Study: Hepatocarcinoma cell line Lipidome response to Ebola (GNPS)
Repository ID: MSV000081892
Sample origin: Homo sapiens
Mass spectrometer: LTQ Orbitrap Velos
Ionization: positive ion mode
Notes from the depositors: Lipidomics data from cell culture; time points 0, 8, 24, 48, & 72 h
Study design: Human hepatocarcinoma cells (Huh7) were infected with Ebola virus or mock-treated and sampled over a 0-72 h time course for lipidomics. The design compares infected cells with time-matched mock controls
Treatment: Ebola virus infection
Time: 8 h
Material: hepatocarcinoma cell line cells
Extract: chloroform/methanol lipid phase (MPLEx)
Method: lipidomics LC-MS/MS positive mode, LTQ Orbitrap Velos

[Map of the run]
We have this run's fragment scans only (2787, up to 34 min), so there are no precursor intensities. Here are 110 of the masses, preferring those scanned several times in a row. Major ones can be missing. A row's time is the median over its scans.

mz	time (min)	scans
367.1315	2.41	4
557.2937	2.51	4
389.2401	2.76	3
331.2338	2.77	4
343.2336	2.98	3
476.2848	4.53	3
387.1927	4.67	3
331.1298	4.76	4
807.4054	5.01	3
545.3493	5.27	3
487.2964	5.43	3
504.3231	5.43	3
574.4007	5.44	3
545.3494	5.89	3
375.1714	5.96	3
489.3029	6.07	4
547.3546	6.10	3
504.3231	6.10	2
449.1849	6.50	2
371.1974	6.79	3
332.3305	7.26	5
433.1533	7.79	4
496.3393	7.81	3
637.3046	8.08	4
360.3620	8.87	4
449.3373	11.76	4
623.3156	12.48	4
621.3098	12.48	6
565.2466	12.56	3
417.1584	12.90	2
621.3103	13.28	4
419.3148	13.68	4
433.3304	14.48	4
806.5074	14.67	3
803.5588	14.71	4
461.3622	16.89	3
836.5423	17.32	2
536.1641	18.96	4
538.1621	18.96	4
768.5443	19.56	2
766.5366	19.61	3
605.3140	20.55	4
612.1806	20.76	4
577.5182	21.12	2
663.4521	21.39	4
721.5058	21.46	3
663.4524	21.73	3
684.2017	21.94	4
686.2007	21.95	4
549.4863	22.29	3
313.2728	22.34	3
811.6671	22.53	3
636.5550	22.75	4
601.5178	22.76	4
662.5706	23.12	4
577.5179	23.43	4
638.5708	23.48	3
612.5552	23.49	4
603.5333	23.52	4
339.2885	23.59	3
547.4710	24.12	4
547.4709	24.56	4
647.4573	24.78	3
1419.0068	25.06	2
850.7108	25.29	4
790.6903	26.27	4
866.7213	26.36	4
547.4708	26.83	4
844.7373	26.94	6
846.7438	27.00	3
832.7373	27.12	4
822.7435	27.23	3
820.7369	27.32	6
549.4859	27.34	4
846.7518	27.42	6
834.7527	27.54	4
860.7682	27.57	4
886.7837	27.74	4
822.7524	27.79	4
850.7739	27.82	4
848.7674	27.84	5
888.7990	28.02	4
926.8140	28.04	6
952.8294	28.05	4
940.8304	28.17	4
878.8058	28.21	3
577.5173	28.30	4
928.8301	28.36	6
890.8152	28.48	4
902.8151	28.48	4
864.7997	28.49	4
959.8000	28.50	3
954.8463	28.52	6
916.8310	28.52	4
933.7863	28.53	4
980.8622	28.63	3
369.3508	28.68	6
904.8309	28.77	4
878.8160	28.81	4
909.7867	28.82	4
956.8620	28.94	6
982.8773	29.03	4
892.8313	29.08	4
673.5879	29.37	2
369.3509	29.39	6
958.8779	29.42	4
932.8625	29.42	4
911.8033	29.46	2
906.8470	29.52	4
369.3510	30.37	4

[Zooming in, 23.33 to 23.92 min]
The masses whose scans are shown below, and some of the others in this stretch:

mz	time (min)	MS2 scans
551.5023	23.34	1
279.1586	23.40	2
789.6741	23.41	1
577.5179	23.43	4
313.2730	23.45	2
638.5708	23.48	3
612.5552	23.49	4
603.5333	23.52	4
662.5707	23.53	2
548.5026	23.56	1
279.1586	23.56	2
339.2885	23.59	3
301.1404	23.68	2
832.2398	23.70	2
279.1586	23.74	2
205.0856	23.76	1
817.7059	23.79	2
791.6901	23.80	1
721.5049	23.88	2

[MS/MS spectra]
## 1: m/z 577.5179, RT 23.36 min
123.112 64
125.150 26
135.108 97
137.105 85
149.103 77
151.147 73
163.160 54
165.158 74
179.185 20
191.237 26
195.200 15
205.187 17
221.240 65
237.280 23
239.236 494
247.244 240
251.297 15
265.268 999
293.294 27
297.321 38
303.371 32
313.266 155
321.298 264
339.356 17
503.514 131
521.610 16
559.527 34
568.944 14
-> Ion formula C37H69O4+; adduct and structure open. A better scan would help confirm this.

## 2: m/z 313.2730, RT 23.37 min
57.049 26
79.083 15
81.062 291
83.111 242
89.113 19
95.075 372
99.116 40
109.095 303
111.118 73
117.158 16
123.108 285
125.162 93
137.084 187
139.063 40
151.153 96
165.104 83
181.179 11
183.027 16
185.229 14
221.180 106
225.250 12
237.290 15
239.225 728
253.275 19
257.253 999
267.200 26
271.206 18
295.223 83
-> Tentative composition C19H37O3+. A better scan would help confirm this. Much of the strong signal is not assigned to this ion.

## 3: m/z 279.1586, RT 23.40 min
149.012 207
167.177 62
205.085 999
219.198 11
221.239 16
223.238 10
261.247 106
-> Ion formula C16H23O4+; adduct and structure open. A better scan would help confirm this.

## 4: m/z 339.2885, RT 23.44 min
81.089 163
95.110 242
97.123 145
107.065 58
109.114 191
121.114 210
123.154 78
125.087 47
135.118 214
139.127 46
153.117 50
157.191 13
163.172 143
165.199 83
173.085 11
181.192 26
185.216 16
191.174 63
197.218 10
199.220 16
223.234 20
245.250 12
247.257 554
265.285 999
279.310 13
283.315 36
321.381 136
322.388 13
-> Ion formula C21H39O3+; adduct and structure open. A better scan would help confirm this. Much of the strong signal is not assigned to this ion.

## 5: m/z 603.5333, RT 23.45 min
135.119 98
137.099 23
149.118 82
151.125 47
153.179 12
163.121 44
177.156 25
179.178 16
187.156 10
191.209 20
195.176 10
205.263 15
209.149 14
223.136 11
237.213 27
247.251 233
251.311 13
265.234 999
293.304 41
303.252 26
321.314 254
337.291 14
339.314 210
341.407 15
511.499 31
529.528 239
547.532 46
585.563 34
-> Tentative composition C39H71O4+. Much of the strong signal is not assigned to this ion.

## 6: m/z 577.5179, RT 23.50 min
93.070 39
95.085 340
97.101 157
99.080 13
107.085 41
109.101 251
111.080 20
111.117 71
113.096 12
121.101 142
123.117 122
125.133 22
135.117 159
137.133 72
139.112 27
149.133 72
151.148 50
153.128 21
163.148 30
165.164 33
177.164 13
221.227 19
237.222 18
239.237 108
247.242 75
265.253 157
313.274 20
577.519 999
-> Ion formula C37H69O4+; adduct and structure open. Class: Glycerolipids.
Annotated peaks:
  93.070 C7H9+
  95.085 C7H11+
  97.101 C7H13+
  107.085 C8H11+
  109.101 C8H13+
  111.080 C7H11O+
  111.117 C8H15+
  121.101 C9H13+
  123.117 C9H15+
  125.133 C9H17+
  135.117 C10H15+
  137.133 C10H17+
  139.112 C9H15O+
  149.133 C11H17+
  151.148 C11H19+
  153.128 C10H17O+
  163.148 C12H19+
  165.164 C12H21+
  221.227 C16H29+
  237.222 C16H29O+
  239.237 C16H31O+
  247.242 C18H31+
  265.253 C18H33O+
  313.274 C19H37O3+
  577.519 precursor

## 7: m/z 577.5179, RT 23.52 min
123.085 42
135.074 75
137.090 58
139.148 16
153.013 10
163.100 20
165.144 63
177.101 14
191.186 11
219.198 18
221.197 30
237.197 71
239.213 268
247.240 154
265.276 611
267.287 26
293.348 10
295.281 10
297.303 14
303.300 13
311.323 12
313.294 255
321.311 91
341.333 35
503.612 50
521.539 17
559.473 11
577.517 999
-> Ion formula C37H69O4+; adduct and structure open. A better scan would help confirm this.

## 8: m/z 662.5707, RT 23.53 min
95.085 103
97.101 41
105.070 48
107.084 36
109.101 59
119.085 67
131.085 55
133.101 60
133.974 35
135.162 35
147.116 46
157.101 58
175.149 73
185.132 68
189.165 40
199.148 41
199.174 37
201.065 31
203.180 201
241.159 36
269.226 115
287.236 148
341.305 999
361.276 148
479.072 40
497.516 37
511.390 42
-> Level 3: C41H72O5 | [M+NH4]+ | DG 18:0_20:4 or isomer.
Annotated peaks:
  95.085 C7H11+
  97.101 C7H13+
  105.070 C8H9+
  109.101 C8H13+
  119.085 C9H11+
  131.085 C10H11+
  133.101 C10H13+
  147.116 C11H15+
  157.101 C12H13+
  175.149 C13H19+
  185.132 C14H17+
  199.148 C15H19+
  203.180 C15H23+
  269.226 C20H29+
  287.236 C20H31O+
  341.305 C21H41O3+
  361.276 C26H35N+•

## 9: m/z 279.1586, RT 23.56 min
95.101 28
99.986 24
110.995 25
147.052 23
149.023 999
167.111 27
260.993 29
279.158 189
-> C16H23O4+; most likely C16H22O4 as [M+H]+. No structure assigned.
Chance of each structure for C16H22O4 [M+H]+:
  29% Diisobutyl phthalate, CC(C)COC(=O)c1ccccc1C(=O)OCC(C)C
  7% Dibutyl phthalate, CCCCOC(=O)c1ccccc1C(=O)OCCCC
  7% Octyl hydrogen phthalate, CCCCCCCCOC(=O)c1ccccc1C(=O)O
  57% not listed
Annotated peaks:
  149.023 C8H5O3+
  279.158 precursor

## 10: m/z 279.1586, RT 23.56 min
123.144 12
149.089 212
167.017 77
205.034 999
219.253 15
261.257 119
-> Ion formula C16H23O4+; adduct and structure open. A better scan would help confirm this. Much of the strong signal is not assigned to this ion.

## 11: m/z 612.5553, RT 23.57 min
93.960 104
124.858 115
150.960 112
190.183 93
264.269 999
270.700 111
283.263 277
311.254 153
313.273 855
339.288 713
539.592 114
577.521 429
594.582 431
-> Ion formula C37H74NO5+; adduct and structure open.
Annotated peaks:
  264.269 C18H34N+
  283.263 C18H35O2+
  313.273 C19H37O3+
  339.288 C21H39O3+
  577.521 C37H69O4+

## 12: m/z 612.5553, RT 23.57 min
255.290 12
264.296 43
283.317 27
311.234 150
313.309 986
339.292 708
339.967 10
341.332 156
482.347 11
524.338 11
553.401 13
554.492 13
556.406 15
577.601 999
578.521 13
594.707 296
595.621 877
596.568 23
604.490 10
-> Tentative composition C37H74NO5+.

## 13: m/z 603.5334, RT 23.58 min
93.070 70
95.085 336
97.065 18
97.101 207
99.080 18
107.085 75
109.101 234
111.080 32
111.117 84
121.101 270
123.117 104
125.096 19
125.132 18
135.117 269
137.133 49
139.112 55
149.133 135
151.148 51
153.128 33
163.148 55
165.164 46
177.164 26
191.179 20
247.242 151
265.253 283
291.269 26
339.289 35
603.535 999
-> C39H71O4+; most likely C39H72O5 as [M+H-H2O]+. No structure assigned.
Annotated peaks:
  93.070 C7H9+
  95.085 C7H11+
  97.065 C6H9O+
  97.101 C7H13+
  99.080 C6H11O+
  107.085 C8H11+
  109.101 C8H13+
  111.080 C7H11O+
  111.117 C8H15+
  121.101 C9H13+
  123.117 C9H15+
  125.096 C8H13O+
  125.132 C9H17+
  135.117 C10H15+
  137.133 C10H17+
  139.112 C9H15O+
  149.133 C11H17+
  151.148 C11H19+
  153.128 C10H17O+
  163.148 C12H19+
  165.164 C12H21+
  177.164 C13H21+
  191.179 C14H23+
  247.242 C18H31+
  265.253 C18H33O+
  291.269 C20H35O+
  339.289 C21H39O3+
  603.535 precursor

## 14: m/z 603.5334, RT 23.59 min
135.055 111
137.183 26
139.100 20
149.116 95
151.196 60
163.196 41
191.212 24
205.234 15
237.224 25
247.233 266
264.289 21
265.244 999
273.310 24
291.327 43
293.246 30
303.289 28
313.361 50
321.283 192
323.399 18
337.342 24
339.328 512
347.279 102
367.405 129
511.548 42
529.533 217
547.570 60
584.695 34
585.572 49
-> Tentative composition C39H71O4+. A better scan would help confirm this.

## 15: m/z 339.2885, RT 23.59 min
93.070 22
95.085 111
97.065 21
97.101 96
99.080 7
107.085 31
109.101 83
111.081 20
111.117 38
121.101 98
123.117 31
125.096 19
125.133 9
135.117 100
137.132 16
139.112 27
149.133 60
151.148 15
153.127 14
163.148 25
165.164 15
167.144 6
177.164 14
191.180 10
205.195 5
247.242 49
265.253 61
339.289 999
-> Ion formula C21H39O3+; adduct and structure open. May be an in-source fragment.
Annotated peaks:
  93.070 C7H9+
  95.085 C7H11+
  97.065 C6H9O+
  97.101 C7H13+
  99.080 C6H11O+
  107.085 C8H11+
  109.101 C8H13+
  111.081 C7H11O+
  111.117 C8H15+
  121.101 C9H13+
  123.117 C9H15+
  125.096 C8H13O+
  125.133 C9H17+
  135.117 C10H15+
  137.132 C10H17+
  139.112 C9H15O+
  149.133 C11H17+
  151.148 C11H19+
  153.127 C10H17O+
  163.148 C12H19+
  165.164 C12H21+
  167.144 C11H19O+
  177.164 C13H21+
  191.180 C14H23+
  205.195 C15H25+
  247.242 C18H31+
  265.253 C18H33O+
  339.289 precursor

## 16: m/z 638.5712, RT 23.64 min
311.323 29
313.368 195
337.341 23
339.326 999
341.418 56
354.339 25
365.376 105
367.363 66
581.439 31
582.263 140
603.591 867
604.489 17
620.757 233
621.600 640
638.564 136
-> Ion formula C39H76NO5+; adduct and structure open. A better scan would help confirm this. Much of the strong signal is not assigned to this ion.

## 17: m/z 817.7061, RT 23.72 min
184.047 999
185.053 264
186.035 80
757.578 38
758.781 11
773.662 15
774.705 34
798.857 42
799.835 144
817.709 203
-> Tentative composition C47H96N2O6P+. What was isolated is the M+2 isotope of that ion.

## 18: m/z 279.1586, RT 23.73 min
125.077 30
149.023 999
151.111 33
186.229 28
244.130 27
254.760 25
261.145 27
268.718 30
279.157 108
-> C16H23O4+; most likely C16H22O4 as [M+H]+. No structure assigned.
Annotated peaks:
  149.023 C8H5O3+
  279.157 precursor

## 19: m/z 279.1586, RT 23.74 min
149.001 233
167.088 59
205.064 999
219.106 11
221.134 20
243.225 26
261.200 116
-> Ion formula C16H23O4+; adduct and structure open. A better scan would help confirm this. Much of the strong signal is not assigned to this ion.

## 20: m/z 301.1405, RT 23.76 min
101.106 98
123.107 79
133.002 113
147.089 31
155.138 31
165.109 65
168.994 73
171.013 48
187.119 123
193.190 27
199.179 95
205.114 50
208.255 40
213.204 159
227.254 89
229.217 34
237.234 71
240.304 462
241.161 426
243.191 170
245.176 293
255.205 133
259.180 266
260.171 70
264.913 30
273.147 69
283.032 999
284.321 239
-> Tentative composition C16H22NaO4+. A better scan would help confirm this. Much of the strong signal is not assigned to this ion.

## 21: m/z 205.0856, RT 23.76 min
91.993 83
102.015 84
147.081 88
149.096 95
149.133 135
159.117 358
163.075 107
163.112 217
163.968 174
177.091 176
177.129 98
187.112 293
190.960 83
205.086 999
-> Losses from the precursor: CO to 177.091, C2H2O to 163.075. Fragments with one fitting formula: 149.096 C10H13O+. No formula scored well. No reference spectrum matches.

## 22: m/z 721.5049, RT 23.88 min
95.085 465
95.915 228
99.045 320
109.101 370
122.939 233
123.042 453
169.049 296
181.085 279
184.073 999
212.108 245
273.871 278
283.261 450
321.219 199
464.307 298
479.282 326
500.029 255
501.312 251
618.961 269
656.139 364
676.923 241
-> Fragments with one fitting formula: 109.101 C8H13+, 95.085 C7H11+. No formula scored well. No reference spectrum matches.

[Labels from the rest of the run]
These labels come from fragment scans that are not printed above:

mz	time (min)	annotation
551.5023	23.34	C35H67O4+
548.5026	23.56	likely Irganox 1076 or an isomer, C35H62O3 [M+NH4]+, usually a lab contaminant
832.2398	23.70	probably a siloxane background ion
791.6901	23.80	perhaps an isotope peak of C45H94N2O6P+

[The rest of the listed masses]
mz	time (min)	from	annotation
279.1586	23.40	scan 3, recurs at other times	probably C16H23O4+ (perhaps background, or a peak's tail)
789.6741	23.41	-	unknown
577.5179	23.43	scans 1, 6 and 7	probably C37H69O4+
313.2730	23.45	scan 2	tentatively C19H37O3+ (the spectrum may be mixed)
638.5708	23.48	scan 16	probably C39H76NO5+ (the spectrum may be mixed)
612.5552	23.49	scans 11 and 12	C37H74NO5+
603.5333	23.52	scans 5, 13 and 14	probably C39H72O5 [M+H-H2O]+
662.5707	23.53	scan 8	tentatively DG 18:0_20:4 or an isomer, C41H72O5 [M+NH4]+
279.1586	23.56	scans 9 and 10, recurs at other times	probably C16H22O4 [M+H]+ (perhaps background, or a peak's tail)
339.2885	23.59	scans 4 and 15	probably C21H39O3+ (the spectrum may be mixed)
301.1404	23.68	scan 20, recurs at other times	tentatively C16H22NaO4+ (the spectrum may be mixed) (perhaps background, or a peak's tail)
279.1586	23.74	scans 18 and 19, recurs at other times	probably C16H22O4 [M+H]+ (perhaps background, or a peak's tail)
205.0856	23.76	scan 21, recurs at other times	unknown (perhaps background, or a peak's tail)
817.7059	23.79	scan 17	perhaps an isotope peak of C47H96N2O6P+
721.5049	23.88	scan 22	unknown